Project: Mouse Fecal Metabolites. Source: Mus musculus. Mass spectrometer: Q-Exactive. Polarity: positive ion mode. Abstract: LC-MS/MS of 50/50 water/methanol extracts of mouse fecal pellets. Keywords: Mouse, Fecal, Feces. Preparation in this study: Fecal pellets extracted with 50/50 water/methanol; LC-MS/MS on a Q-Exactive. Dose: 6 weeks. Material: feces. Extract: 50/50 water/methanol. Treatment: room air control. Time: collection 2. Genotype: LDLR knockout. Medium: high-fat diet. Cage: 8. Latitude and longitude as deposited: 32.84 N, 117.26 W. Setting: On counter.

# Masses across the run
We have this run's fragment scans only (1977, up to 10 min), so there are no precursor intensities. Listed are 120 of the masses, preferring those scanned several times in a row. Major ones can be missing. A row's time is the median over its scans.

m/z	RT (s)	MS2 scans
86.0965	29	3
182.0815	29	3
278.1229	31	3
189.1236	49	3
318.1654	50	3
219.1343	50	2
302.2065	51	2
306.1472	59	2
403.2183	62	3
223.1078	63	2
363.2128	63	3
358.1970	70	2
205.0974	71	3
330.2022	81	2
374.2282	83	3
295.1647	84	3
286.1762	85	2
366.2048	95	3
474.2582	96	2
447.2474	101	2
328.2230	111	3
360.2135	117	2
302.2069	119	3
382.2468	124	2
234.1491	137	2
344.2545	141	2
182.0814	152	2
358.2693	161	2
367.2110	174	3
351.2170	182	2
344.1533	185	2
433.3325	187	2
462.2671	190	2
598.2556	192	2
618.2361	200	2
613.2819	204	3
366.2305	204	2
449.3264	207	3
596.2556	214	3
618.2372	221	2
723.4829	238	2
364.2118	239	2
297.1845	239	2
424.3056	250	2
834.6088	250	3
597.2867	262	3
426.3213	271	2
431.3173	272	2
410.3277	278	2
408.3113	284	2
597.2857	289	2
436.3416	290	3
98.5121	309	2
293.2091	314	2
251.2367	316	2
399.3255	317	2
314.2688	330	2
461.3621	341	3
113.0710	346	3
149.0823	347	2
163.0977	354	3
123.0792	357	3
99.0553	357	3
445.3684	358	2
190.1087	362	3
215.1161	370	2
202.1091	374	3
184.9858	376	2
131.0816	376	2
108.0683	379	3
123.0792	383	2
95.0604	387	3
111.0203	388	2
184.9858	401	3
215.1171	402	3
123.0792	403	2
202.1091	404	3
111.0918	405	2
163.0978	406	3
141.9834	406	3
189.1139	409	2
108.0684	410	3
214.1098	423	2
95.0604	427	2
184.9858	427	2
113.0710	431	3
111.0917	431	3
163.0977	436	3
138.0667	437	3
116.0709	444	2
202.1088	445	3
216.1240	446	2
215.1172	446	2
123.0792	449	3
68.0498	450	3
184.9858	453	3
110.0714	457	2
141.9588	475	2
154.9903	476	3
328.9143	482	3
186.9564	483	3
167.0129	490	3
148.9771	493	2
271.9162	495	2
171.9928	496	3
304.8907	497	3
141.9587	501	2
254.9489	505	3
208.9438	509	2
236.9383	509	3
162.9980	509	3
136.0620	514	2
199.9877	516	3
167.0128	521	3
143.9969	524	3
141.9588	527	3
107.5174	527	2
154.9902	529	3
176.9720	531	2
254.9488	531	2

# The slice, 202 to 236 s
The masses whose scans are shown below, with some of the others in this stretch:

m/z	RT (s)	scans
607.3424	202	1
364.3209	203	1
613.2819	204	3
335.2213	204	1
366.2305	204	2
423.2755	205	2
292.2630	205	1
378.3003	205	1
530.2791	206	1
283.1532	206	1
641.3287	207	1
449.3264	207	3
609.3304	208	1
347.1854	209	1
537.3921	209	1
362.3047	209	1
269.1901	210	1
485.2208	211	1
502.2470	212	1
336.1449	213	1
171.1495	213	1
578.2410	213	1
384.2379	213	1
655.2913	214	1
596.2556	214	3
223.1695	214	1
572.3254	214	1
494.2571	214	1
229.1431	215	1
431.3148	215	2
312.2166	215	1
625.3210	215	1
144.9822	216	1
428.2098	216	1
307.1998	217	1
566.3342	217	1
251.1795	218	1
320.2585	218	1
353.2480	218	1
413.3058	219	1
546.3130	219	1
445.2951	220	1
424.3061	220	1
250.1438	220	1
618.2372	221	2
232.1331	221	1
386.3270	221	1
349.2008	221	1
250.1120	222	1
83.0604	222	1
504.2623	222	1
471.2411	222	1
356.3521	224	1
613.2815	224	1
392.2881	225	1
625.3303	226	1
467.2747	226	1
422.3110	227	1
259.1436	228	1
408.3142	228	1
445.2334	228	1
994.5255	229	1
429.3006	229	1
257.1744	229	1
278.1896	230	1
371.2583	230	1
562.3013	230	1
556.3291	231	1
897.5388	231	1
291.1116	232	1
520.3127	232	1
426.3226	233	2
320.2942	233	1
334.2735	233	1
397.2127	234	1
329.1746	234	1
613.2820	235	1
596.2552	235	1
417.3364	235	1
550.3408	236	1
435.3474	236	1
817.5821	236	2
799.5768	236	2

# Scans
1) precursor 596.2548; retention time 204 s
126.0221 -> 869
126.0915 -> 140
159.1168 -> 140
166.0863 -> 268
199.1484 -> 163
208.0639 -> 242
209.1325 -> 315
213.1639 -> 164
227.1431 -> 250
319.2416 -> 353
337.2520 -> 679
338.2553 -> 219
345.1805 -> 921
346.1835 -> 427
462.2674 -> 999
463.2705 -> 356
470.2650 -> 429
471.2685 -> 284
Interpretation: Tentatively 3-Sulfocholyltaurine, CC(CCC(=O)NCCS(=O)(=O)O)C1CCC2C3C(O)CC4CC(OS(=O)(=O)O)CCC4(C)C3CC(O)C12C or a related isomer (C26H45NO10S2, [M+H]+). Estimated probability 0.52. Class: Steroids and steroid derivatives.
Ranked candidates for C26H45NO10S2 [M+H]+:
- 3-Sulfocholyltaurine, CC(CCC(=O)NCCS(=O)(=O)O)C1CCC2C3C(O)CC4CC(OS(=O)(=O)O)CCC4(C)C3CC(O)C12C 14%
- CC(CCC(=O)NCCS(=O)(=O)O)C1CCC2C3C(OS(=O)(=O)O)CC4CC(O)CCC4(C)C3CC(O)C12C 6%
- CC(CCC(=O)NCCS(=O)(=O)O)C1CCC2C3C(OS(=O)(=O)O)C(O)C4CC(O)CCC4(C)C3CCC12C 3%
- other 77%
Fragment ions:
- 462.2674 C22H40NO9+
- 337.2520 C24H33O+
- 319.2416 C24H31+
- 227.1431 C16H19O+
- 213.1639 C16H21+
- 209.1325 C16H17+
- 208.0639 C7H14NO4S+
- 199.1484 C15H19+
- 166.0863 C9H12NO2+
- 159.1168 C12H15+
- 126.0915 C7H12NO+
- 126.0221 C2H8NO3S+

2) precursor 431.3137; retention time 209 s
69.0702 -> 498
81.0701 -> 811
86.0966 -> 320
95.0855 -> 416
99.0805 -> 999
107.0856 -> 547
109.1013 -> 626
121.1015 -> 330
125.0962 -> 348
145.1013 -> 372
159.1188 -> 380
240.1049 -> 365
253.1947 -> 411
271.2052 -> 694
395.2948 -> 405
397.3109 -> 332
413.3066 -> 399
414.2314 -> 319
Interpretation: Mass differences fit 2 H2O to 395.2948. By mass alone: 145.1013 C11H13+, 121.1015 C9H13+, 109.1013 C8H13+, 107.0856 C8H11+, 95.0855 C7H11+, 86.0966 C5H12N+, 81.0701 C6H9+, 69.0702 C5H9+. Commonly read as 86.0966 (leucine or isoleucine immonium), though other structures fit. No confident formula. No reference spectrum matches.

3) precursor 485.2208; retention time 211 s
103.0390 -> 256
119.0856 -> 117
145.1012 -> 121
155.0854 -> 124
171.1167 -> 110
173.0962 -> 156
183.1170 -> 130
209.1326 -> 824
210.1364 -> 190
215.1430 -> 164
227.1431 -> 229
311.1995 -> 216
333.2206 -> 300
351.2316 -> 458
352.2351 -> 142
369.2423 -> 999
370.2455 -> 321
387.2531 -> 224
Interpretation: Ion C24H37O8S+, likely [M+H]+ of C24H36O8S; structure open. Estimated probability 0.87. Class: Steroids and steroid derivatives.
Fragment ions:
- 387.2531 C24H35O4+
- 311.1995 C21H27O2+
- 227.1431 C16H19O+
- 215.1430 C15H19O+
- 209.1326 C16H17+
- 183.1170 C14H15+
- 173.0962 C12H13O+
- 171.1167 C13H15+
- 155.0854 C12H11+
- 145.1012 C11H13+
- 119.0856 C9H11+
- 103.0390 C4H7O3+

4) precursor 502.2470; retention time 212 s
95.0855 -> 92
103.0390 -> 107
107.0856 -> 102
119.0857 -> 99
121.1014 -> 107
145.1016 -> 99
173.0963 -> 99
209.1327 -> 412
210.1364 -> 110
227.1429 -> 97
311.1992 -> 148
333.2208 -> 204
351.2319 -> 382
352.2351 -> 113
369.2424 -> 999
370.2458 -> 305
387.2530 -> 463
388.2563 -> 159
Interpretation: Appears at about the same time as scan 3, and the two masses fit one molecule, C24H36O8S, as [M+H]+ there and [M+NH4]+ here. So this ion is probably C24H40NO8S+.

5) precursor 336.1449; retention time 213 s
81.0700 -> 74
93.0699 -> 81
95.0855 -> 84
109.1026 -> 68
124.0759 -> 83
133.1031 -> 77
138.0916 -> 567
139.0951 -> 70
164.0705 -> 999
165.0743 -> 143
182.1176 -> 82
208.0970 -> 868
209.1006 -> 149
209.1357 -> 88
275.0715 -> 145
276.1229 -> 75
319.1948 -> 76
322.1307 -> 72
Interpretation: By mass alone: 95.0855 C7H11+, 93.0699 C7H9+, 81.0700 C6H9+. No confident formula. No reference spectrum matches.

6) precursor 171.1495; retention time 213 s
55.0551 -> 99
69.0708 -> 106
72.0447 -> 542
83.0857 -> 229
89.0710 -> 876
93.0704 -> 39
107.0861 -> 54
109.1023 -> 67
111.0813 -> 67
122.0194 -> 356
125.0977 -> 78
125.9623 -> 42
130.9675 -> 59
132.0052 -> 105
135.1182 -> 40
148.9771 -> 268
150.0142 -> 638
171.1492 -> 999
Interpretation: [M+H]+ of C9H18N2O; best candidate, uncertain: 3-Cyclohexyl-1,1-dimethylurea, CN(C)C(=O)NC1CCCCC1. Estimated probability 0.61.
Ranked candidates for C9H18N2O [M+H]+:
- 3-Cyclohexyl-1,1-dimethylurea, CN(C)C(=O)NC1CCCCC1 61%
- other 39%
Fragment ions:
- 171.1492 C9H19N2O+ precursor
- 111.0813 C7H11O+
- 107.0861 C8H11+
- 93.0704 C7H9+
- 89.0710 C3H9N2O+
- 83.0857 C6H11+
- 72.0447 C3H6NO+
- 69.0708 C5H9+
- 55.0551 C4H7+

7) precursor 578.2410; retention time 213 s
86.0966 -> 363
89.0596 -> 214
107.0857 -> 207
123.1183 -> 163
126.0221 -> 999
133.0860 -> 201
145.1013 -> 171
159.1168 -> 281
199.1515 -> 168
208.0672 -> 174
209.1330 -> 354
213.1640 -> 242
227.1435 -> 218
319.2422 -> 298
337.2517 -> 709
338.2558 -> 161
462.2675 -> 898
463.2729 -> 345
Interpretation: Tentatively 3-Sulfocholyltaurine, CC(CCC(=O)NCCS(=O)(=O)O)C1CCC2C3C(O)CC4CC(OS(=O)(=O)O)CCC4(C)C3CC(O)C12C or a related isomer (C26H45NO10S2, [M+H-H2O]+). Estimated probability 0.52. Class: Steroids and steroid derivatives.
Ranked candidates:
- 3-Sulfocholyltaurine, CC(CCC(=O)NCCS(=O)(=O)O)C1CCC2C3C(O)CC4CC(OS(=O)(=O)O)CCC4(C)C3CC(O)C12C as [M+H-H2O]+ 20%
- CC(CCC(=O)NCCS(=O)(=O)O)C1CCC2C3C(OS(=O)(=O)O)CC4CC(O)CCC4(C)C3CC(O)C12C as [M+H-H2O]+ 7%
- CC(CCC(=O)NCCS(=O)(=O)O)C1CCC2C3C(O)C=C4CC(OS(=O)(=O)O)CCC4(C)C3CCC12C as [M+H]+ 6%
- other 67%
Fragment ions:
- 462.2675 C22H40NO9+
- 337.2517 C24H33O+
- 319.2422 C24H31+
- 227.1435 C16H19O+
- 213.1640 C16H21+
- 209.1330 C16H17+
- 199.1515 C12H23S+
- 159.1168 C12H15+
- 145.1013 C11H13+
- 133.0860 C6H13O3+
- 126.0221 C2H8NO3S+
- 107.0857 C8H11+
- 89.0596 C4H9O2+
- 86.0966 C5H12N+

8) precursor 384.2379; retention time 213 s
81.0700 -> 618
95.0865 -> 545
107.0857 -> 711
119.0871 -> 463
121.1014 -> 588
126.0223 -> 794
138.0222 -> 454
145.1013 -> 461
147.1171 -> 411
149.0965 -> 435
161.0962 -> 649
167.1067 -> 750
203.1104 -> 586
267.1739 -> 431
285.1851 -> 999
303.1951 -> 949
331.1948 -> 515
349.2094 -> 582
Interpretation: Ion C20H34NO6+, likely [M+NH4]+ of C20H30O6; structure open.

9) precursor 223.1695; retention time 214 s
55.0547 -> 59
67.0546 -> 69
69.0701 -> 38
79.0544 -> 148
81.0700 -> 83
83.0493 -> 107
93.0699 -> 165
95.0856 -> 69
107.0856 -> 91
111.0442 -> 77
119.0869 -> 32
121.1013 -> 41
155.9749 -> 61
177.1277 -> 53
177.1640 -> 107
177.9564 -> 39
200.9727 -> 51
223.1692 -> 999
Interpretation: Ion C14H23O2+, likely [M+H]+ of C14H22O2; structure open. Estimated probability 0.72.
Fragment ions:
- 223.1692 C14H23O2+ precursor
- 177.1640 C13H21+
- 177.1277 C12H17O+
- 121.1013 C9H13+
- 111.0442 C6H7O2+
- 107.0856 C8H11+
- 95.0856 C7H11+
- 93.0699 C7H9+
- 83.0493 C5H7O+
- 81.0700 C6H9+
- 79.0544 C6H7+
- 69.0701 C5H9+
- 67.0546 C5H7+
- 55.0547 C4H7+

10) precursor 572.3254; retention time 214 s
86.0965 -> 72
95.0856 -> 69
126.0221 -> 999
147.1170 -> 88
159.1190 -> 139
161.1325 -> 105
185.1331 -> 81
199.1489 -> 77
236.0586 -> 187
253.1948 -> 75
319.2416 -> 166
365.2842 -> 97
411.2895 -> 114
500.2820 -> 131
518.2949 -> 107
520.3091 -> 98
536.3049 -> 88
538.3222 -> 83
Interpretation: Ion C29H50NO8S+, likely [M+H]+ of C29H49NO8S; structure open. Estimated probability 0.75. Class: Steroids and steroid derivatives.
Fragment ions:
- 536.3049 C29H46NO6S+
- 518.2949 C29H44NO5S+
- 500.2820 C29H42NO4S+
- 411.2895 C27H39O3+
- 365.2842 C26H37O+
- 253.1948 C19H25+
- 236.0586 C8H14NO5S+
- 199.1489 C15H19+
- 185.1331 C14H17+
- 161.1325 C12H17+
- 147.1170 C11H15+
- 126.0221 C2H8NO3S+
- 95.0856 C7H11+
- 86.0965 C5H12N+

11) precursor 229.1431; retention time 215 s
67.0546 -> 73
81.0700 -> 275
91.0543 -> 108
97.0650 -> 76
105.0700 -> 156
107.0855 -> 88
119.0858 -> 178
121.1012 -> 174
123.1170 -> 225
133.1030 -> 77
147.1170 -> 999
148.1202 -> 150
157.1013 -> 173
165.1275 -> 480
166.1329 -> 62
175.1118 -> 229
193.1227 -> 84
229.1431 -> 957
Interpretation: Probably FA 12:2;O2, C12H20O4, as [M+H]+. Estimated probability 0.77.
Fragment ions:
- 229.1431 C12H21O4+ precursor
- 193.1227 C12H17O2+
- 175.1118 C12H15O+
- 165.1275 C11H17O+
- 157.1013 C12H13+
- 147.1170 C11H15+
- 123.1170 C9H15+
- 121.1012 C9H13+
- 119.0858 C9H11+
- 107.0855 C8H11+
- 105.0700 C8H9+
- 97.0650 C6H9O+
- 91.0543 C7H7+
- 81.0700 C6H9+
- 67.0546 C5H7+

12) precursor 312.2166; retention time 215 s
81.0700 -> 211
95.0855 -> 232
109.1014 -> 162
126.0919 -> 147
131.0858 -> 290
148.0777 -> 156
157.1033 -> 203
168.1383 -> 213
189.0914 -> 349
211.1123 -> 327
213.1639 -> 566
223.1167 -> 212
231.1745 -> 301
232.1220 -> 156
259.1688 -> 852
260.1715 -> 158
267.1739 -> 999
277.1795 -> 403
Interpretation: The ion is C17H30NO4+. Estimated probability 0.92.
Fragment ions:
- 277.1795 C17H25O3+
- 259.1688 C17H23O2+
- 231.1745 C16H23O+
- 213.1639 C16H21+
- 168.1383 C10H18NO+
- 131.0858 C10H11+
- 109.1014 C8H13+
- 95.0855 C7H11+
- 81.0700 C6H9+

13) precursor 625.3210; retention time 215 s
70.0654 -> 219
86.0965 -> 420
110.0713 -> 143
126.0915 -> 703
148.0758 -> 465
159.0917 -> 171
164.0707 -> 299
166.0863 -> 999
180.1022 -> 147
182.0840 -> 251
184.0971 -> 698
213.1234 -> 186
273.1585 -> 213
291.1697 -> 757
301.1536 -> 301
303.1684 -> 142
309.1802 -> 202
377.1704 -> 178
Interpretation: Tentative composition C33H45N4O8+. Estimated probability 0.74.
Fragment ions:
- 377.1704 C19H25N2O6+
- 309.1802 C16H25N2O4+
- 301.1536 C17H21N2O3+
- 291.1697 C16H23N2O3+
- 273.1585 C16H21N2O2+
- 213.1234 C10H17N2O3+
- 184.0971 C9H14NO3+
- 182.0840 C12H10N2+•
- 180.1022 C10H14NO2+
- 166.0863 C9H12NO2+
- 164.0707 C9H10NO2+
- 159.0917 C10H11N2+
- 148.0758 C9H10NO+
- 126.0915 C7H12NO+
- 110.0713 C5H8N3+
- 86.0965 C5H12N+
- 70.0654 C4H8N+

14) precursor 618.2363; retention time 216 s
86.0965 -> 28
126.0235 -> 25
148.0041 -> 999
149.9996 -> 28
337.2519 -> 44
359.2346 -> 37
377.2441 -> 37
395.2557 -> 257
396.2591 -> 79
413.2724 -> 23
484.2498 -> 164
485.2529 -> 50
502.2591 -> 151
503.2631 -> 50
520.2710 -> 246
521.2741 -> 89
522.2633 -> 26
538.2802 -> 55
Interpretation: Tentatively 3-Sulfocholyltaurine, CC(CCC(=O)NCCS(=O)(=O)O)C1CCC2C3C(O)CC4CC(OS(=O)(=O)O)CCC4(C)C3CC(O)C12C or a related isomer (C26H45NO10S2, [M+Na]+). Estimated probability 0.52. Class: Steroids and steroid derivatives.
Ranked candidates for C26H45NO10S2 [M+Na]+:
- 3-Sulfocholyltaurine, CC(CCC(=O)NCCS(=O)(=O)O)C1CCC2C3C(O)CC4CC(OS(=O)(=O)O)CCC4(C)C3CC(O)C12C 14%
- CC(CCC(=O)NCCS(=O)(=O)O)C1CCC2C3C(OS(=O)(=O)O)CC4CC(O)CCC4(C)C3CC(O)C12C 9%
- CC(CCC(=O)NCCS(=O)(=O)O)C1CCC2C3C(OS(=O)(=O)O)C(O)C4CC(O)CCC4(C)C3CCC12C 7%
- other 70%
Fragment ions:
- 538.2802 C26H45NNaO7S+
- 520.2710 C26H43NNaO6S+
- 148.0041 C2H7NNaO3S+

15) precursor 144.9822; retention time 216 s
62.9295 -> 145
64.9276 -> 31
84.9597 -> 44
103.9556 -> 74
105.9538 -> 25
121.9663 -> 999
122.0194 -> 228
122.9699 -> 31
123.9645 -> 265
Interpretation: Reads as inorganic or metal-containing ion. Estimated probability 0.80.

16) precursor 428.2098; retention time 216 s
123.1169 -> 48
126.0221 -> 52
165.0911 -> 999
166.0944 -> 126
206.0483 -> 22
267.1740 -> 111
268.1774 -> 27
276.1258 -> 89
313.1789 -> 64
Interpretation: The ion is C21H34NO6S+. Estimated probability 0.95.
Fragment ions:
- 313.1789 C20H25O3+
- 276.1258 C12H22NO4S+
- 267.1740 C19H23O+
- 165.0911 C10H13O2+
- 126.0221 C2H8NO3S+
- 123.1169 C9H15+

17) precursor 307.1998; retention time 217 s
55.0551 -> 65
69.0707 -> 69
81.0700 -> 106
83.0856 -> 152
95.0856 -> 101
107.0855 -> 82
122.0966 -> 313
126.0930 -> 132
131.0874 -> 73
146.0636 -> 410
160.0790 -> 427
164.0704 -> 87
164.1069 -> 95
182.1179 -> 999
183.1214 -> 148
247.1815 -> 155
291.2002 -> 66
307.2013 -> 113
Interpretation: Ion C17H27N2O3+, likely [M+H]+ of C17H26N2O3; structure open. Estimated probability 0.73.
Fragment ions:
- 307.2013 C17H27N2O3+ precursor
- 247.1815 C15H23N2O+
- 182.1179 C10H16NO2+
- 164.1069 C10H14NO+
- 164.0704 C9H10NO2+
- 122.0966 C8H12N+
- 107.0855 C8H11+
- 95.0856 C7H11+
- 83.0856 C6H11+
- 81.0700 C6H9+
- 69.0707 C5H9+
- 55.0551 C4H7+

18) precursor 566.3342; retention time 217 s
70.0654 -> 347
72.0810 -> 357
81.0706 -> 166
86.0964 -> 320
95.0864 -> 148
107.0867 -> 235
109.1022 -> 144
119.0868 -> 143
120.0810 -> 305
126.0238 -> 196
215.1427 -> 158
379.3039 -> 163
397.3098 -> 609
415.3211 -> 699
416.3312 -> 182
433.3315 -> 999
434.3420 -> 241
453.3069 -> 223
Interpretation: Tentative composition C27H52NO9S+. Another ion of the same compound would help confirm this.

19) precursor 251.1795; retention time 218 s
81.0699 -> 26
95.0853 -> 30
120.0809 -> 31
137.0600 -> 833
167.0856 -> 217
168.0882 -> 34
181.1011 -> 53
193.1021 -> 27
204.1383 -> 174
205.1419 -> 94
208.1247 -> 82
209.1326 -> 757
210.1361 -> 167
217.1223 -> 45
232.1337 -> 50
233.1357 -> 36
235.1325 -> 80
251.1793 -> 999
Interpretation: Tentative composition C19H23+. May be an in-source fragment.

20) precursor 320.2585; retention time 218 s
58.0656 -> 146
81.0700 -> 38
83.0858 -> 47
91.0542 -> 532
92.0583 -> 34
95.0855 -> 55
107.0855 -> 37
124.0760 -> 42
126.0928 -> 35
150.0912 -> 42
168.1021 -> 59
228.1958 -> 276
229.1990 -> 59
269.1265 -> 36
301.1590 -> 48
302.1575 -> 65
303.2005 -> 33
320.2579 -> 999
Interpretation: Ion C20H34NO2+, likely [M]+ of C20H34NO2; structure open. Estimated probability 0.92.
Ranked candidates for C20H34NO2 [M]+:
- C[N+](C)(CCCCCCCCCCC(=O)O)Cc1ccccc1 (in silico) 17%
- other 83%
Fragment ions:
- 320.2579 C20H34NO2+ precursor
- 228.1958 C13H26NO2+
- 168.1021 C9H14NO2+
- 150.0912 C9H12NO+
- 124.0760 C7H10NO+
- 107.0855 C8H11+
- 95.0855 C7H11+
- 91.0542 C7H7+
- 83.0858 C6H11+
- 81.0700 C6H9+
- 58.0656 C3H8N+

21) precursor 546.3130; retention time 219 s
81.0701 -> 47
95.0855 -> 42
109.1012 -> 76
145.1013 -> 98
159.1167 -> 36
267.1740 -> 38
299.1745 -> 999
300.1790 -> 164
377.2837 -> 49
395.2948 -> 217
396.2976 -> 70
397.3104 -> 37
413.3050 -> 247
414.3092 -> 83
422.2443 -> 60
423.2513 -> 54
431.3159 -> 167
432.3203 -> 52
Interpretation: Tentative composition C24H44N5O9+. This spectrum alone may not be enough to confirm it. Estimated probability 0.55.
Fragment ions:
- 423.2513 C22H35N2O6+
- 299.1745 C18H23N2O2+
- 145.1013 C11H13+
- 109.1012 C8H13+
- 95.0855 C7H11+
- 81.0701 C6H9+

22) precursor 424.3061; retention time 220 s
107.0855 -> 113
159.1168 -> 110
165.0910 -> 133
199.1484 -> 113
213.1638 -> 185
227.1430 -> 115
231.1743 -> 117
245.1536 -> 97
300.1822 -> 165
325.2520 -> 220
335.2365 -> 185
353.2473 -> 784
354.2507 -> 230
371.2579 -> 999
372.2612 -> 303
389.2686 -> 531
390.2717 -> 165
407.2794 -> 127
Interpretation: Likely 3-alpha-7-beta-12-keto, CC(CCC(=O)O)C1CCC2C3C(O)CC4CC(O)CCC4(C)C3CC(=O)C12C or a close isomer (C24H38O5, [M+NH4]+). Estimated probability 0.85. Class: Steroids and steroid derivatives.
Ranked candidates for C24H38O5 [M+NH4]+:
- 3-alpha-7-beta-12-keto, CC(CCC(=O)O)C1CCC2C3C(O)CC4CC(O)CCC4(C)C3CC(=O)C12C 47%
- CC(CCC(=O)O)C1CCC2C3C(=O)C(O)C4CC(O)CCC4(C)C3CCC12C 5%
- 3alpha,12beta-Dihydroxy-11-oxo-5beta-cholan-24-oic Acid, CC(CCC(=O)O)C1CCC2C3CCC4CC(O)CCC4(C)C3C(=O)C(O)C12C 4%
- CC(CCC(=O)O)C1CCC2C3OC(=O)CC4CC(O)CCC4(C)C3CCC12C 3%
- CC(CCC(=O)O)C1CC(=O)C2C3CCC4CC(O)CCC4(C)C3CC(O)C12C 3%
- other 38%
Fragment ions:
- 407.2794 C24H39O5+
- 389.2686 C24H37O4+
- 371.2579 C24H35O3+
- 353.2473 C24H33O2+
- 335.2365 C24H31O+
- 325.2520 C23H33O+
- 300.1822 C15H26NO5+
- 231.1743 C16H23O+
- 227.1430 C16H19O+
- 213.1638 C16H21+
- 199.1484 C15H19+
- 165.0910 C10H13O2+
- 159.1168 C12H15+
- 107.0855 C8H11+

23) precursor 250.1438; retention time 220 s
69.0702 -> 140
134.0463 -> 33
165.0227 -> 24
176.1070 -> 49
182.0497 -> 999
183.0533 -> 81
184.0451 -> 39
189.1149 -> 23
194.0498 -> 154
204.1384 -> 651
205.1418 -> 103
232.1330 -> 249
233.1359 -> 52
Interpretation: The ion is C14H20NO3+.

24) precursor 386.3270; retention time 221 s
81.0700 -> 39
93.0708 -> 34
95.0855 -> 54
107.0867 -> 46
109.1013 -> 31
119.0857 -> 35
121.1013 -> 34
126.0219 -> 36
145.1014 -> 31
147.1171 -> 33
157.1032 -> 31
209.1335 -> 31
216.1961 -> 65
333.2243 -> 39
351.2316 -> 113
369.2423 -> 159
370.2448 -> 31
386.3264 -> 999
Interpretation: Tentative composition C22H44NO4+.

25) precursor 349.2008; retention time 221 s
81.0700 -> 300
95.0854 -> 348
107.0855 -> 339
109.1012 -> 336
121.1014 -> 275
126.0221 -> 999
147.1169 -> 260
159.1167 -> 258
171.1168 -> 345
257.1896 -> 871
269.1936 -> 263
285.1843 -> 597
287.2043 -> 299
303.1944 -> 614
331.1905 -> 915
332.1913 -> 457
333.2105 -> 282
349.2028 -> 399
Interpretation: Ion C20H29O5+, likely [M+H]+ of C20H28O5; structure open. Estimated probability 0.91.
Ranked candidates for C20H28O5 [M+H]+:
- Gibberellin A53, C=C1CC23CC1(O)CCC2C1(C)CCCC(C)(C(=O)O)C1C3C(=O)O 12%
- other 88%
Fragment ions:
- 349.2028 C20H29O5+ precursor
- 331.1905 C20H27O4+
- 303.1944 C19H27O3+
- 285.1843 C19H25O2+
- 257.1896 C18H25O+
- 171.1168 C13H15+
- 159.1167 C12H15+
- 147.1169 C11H15+
- 121.1014 C9H13+
- 109.1012 C8H13+
- 107.0855 C8H11+
- 95.0854 C7H11+
- 81.0700 C6H9+

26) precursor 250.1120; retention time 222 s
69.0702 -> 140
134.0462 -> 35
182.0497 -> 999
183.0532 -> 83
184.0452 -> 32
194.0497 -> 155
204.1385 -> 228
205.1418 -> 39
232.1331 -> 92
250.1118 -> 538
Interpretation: [M+H]+ of C11H15N5S; best candidate, uncertain: N-(3-methylbut-2-enyl)-2-methylsulfanyl-7H-purin-6-amine, CSc1nc(NCC=C(C)C)c2[nH]cnc2n1. Estimated probability 0.69. Class: Imidazopyrimidines.
Ranked candidates for C11H15N5S [M+H]+:
- N-(3-methylbut-2-enyl)-2-methylsulfanyl-7H-purin-6-amine, CSc1nc(NCC=C(C)C)c2[nH]cnc2n1 69%
- other 31%
Fragment ions:
- 250.1118 C11H16N5S+ precursor
- 194.0497 C7H8N5S+
- 182.0497 C6H8N5S+
- 69.0702 C5H9+

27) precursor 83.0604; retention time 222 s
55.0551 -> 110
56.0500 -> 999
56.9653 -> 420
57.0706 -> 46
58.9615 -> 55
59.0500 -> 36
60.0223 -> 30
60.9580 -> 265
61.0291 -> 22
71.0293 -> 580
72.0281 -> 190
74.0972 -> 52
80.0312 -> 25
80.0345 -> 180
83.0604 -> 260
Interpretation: The ion is C4H7N2+. This scan alone may not settle the call. Some main peaks are unassigned, so the spectrum may be mixed.

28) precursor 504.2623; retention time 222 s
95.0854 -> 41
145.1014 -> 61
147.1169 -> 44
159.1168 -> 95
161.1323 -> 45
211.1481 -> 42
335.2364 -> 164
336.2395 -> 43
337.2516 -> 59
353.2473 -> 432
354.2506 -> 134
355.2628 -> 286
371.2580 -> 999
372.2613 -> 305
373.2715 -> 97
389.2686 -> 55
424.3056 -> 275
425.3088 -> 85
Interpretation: The ion is C24H42NO8S+. This scan alone may not settle the call.

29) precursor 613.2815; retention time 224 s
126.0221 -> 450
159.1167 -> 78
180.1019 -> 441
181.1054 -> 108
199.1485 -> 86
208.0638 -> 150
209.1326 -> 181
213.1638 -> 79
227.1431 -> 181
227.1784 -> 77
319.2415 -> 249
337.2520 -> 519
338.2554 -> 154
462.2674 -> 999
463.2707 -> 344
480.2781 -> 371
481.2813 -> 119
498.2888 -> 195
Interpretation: Appears at about the same time as scan 14, and the two masses fit one molecule, C26H45NO10S2, as [M+Na]+ there and [M+NH4]+ here. Tentatively 3-Sulfocholyltaurine, CC(CCC(=O)NCCS(=O)(=O)O)C1CCC2C3C(O)CC4CC(OS(=O)(=O)O)CCC4(C)C3CC(O)C12C or a related isomer (C26H45NO10S2, [M+NH4]+). Estimated probability 0.52. Class: Steroids and steroid derivatives.
Ranked candidates for C26H45NO10S2 [M+NH4]+:
- 3-Sulfocholyltaurine, CC(CCC(=O)NCCS(=O)(=O)O)C1CCC2C3C(O)CC4CC(OS(=O)(=O)O)CCC4(C)C3CC(O)C12C 28%
- CC(CCC(=O)NCCS(=O)(=O)O)C1CCC2C3C(OS(=O)(=O)O)CC4CC(O)CCC4(C)C3CC(O)C12C 14%
- CC(CCC(=O)NCCS(=O)(=O)O)C1CCC2C3C(O)CC4CC(O)CCC4(C)C3CC(OS(=O)(=O)O)C12C (in silico) 3%
- other 55%
Fragment ions:
- 480.2781 C22H42NO10+
- 462.2674 C22H40NO9+
- 227.1784 C17H23+
- 227.1431 C16H19O+
- 213.1638 C16H21+
- 208.0638 C7H14NO4S+
- 199.1485 C15H19+
- 180.1019 C10H14NO2+
- 159.1167 C12H15+
- 126.0221 C2H8NO3S+

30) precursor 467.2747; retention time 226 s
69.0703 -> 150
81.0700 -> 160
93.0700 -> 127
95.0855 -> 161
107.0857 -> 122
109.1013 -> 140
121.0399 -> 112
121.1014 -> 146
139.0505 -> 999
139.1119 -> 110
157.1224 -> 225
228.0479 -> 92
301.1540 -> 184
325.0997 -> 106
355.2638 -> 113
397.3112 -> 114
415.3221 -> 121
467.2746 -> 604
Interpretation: By mass alone: 121.1014 C9H13+, 109.1013 C8H13+, 107.0857 C8H11+, 95.0855 C7H11+, 93.0700 C7H9+, 81.0700 C6H9+, 69.0703 C5H9+. Tentative formulas, best first: C24H39N2O7+, score 0.21. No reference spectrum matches.

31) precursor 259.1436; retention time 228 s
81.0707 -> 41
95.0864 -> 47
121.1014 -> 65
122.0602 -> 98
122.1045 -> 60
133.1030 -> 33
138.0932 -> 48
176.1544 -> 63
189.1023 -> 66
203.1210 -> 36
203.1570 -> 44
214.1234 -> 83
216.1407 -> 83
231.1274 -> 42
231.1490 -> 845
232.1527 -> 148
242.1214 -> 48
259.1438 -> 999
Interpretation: Tentative composition C15H19N2O2+. This spectrum alone may not be enough to confirm it. Estimated probability 0.62.
Fragment ions:
- 259.1438 C15H19N2O2+ precursor
- 231.1490 C14H19N2O+
- 214.1234 C14H16NO+
- 189.1023 C11H13N2O+
- 122.0602 C7H8NO+
- 121.1014 C9H13+
- 95.0864 C7H11+
- 81.0707 C6H9+

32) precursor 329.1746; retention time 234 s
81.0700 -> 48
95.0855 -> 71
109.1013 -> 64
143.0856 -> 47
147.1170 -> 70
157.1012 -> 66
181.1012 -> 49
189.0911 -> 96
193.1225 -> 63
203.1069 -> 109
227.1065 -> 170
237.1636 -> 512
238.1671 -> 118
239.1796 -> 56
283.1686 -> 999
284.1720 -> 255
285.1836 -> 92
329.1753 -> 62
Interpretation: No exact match. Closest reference: Gibberellin A12, C=C1CC23CC1CCC2C1(C)CCCC(C)(C(=O)O)C1C3C(=O)O ([M+H]+ 333.2060), shifted by -4.0313 (-H4). Ion C20H25O4+, neutral C20H24O4. The link is tentative.
Fragment ions:
- 329.1753 C20H25O4+ precursor
- 283.1686 C19H23O2+
- 239.1796 C18H23+
- 237.1636 C18H21+
- 227.1065 C15H15O2+
- 193.1225 C12H17O2+
- 189.0911 C12H13O2+
- 181.1012 C14H13+
- 157.1012 C12H13+
- 147.1170 C11H15+
- 143.0856 C11H11+
- 109.1013 C8H13+
- 95.0855 C7H11+
- 81.0700 C6H9+

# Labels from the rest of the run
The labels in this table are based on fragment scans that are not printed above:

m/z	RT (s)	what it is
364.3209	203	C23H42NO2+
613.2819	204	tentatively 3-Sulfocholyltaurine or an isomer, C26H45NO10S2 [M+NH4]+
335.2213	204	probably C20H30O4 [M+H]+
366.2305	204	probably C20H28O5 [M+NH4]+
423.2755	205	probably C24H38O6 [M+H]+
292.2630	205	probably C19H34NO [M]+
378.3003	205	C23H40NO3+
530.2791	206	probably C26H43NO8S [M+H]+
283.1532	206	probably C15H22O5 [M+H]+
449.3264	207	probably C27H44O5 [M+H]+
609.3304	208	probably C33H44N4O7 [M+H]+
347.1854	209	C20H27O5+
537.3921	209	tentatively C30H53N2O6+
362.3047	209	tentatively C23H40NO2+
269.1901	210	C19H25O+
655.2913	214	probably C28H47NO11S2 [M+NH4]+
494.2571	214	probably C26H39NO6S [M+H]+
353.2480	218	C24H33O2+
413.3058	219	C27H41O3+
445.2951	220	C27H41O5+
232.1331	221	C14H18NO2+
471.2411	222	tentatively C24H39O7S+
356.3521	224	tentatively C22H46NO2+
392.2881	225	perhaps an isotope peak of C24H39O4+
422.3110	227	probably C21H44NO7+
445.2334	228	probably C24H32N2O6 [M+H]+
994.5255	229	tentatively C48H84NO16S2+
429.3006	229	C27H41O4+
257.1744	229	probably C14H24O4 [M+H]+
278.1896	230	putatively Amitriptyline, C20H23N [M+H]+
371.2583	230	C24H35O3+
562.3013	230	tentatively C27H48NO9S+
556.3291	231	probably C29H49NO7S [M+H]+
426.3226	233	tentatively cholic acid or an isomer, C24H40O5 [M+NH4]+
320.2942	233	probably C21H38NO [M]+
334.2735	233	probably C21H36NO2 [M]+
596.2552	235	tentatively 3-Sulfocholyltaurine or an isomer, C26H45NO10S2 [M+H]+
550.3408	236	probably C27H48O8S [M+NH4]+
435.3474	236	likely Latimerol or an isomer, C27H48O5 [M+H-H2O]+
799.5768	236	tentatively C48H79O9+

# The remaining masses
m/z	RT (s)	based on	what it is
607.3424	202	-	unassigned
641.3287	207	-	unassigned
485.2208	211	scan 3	probably C24H36O8S [M+H]+
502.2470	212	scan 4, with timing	probably [M+NH4]+ of the molecule that gives 485.2208 (C24H36O8S)
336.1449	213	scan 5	unassigned
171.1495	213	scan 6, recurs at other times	tentatively 3-Cyclohexyl-1,1-dimethylurea, C9H18N2O [M+H]+ (perhaps background, or a peak's tail)
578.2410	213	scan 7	tentatively 3-Sulfocholyltaurine or an isomer, C26H45NO10S2 [M+H-H2O]+
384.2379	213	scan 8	probably C20H30O6 [M+NH4]+
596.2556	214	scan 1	tentatively 3-Sulfocholyltaurine or an isomer, C26H45NO10S2 [M+H]+
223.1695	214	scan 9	probably C14H22O2 [M+H]+
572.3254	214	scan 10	probably C29H49NO8S [M+H]+
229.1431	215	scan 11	likely FA 12:2;O2, C12H20O4 [M+H]+
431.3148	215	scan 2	unassigned
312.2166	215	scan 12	C17H30NO4+
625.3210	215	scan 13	tentatively C33H45N4O8+
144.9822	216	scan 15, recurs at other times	probably an inorganic or metal-containing ion (perhaps background, or a peak's tail)
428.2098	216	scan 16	C21H34NO6S+
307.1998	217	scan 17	probably C17H26N2O3 [M+H]+
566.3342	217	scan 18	tentatively C27H52NO9S+
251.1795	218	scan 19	tentatively C19H23+
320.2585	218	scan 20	probably C20H34NO2 [M]+
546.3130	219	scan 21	tentatively C24H44N5O9+
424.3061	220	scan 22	likely 3-alpha-7-beta-12-keto or an isomer, C24H38O5 [M+NH4]+
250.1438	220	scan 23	probably C14H20NO3+
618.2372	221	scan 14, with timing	probably [M+Na]+ of the molecule that gives 613.2815 (tentatively 3-Sulfocholyltaurine or an isomer)
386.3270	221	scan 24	tentatively C22H44NO4+
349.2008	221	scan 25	probably C20H28O5 [M+H]+
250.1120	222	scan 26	tentatively N-(3-methylbut-2-enyl)-2-methylsulfanyl-7H-purin-6-amine, C11H15N5S [M+H]+
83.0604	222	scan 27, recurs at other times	probably C4H7N2+ (the spectrum may be mixed) (perhaps background, or a peak's tail)
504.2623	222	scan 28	probably C24H42NO8S+
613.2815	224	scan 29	tentatively 3-Sulfocholyltaurine or an isomer, C26H45NO10S2 [M+NH4]+
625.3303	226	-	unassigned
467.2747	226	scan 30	unassigned
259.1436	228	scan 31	tentatively C15H19N2O2+
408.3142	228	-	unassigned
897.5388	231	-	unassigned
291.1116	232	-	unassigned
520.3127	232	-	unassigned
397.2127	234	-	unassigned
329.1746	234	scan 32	probably C20H24O4 [M+H]+
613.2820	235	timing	probably [M+NH4]+ of the molecule that gives 596.2552 (tentatively 3-Sulfocholyltaurine or an isomer)
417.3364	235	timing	probably [M+H-2H2O]+ of the molecule that gives 435.3474 (likely Latimerol or an isomer)
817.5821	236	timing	probably [2M+H]+ of the molecule that gives 426.3226 (tentatively cholic acid or an isomer)

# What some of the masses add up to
- At 211 s, 2 masses probably come from one molecule, C24H36O8S: 485.2208 [M+H]+ and 502.2470 [M+NH4]+.
- At 224 s, 2 masses probably come from one molecule, tentatively 3-Sulfocholyltaurine or an isomer (C26H45NO10S2): 613.2815 [M+NH4]+ and 618.2372 [M+Na]+.
- At 233 s, 2 masses probably come from one molecule, tentatively cholic acid or an isomer (C24H40O5): 426.3226 [M+NH4]+ and 817.5821 [2M+H]+.
- At 235 s, 2 masses probably come from one molecule, tentatively 3-Sulfocholyltaurine or an isomer (C26H45NO10S2): 596.2552 [M+H]+ and 613.2820 [M+NH4]+.
- At 236 s, 2 masses probably come from one molecule, likely Latimerol or an isomer (C27H48O5): 435.3474 [M+H-H2O]+ and 417.3364 [M+H-2H2O]+.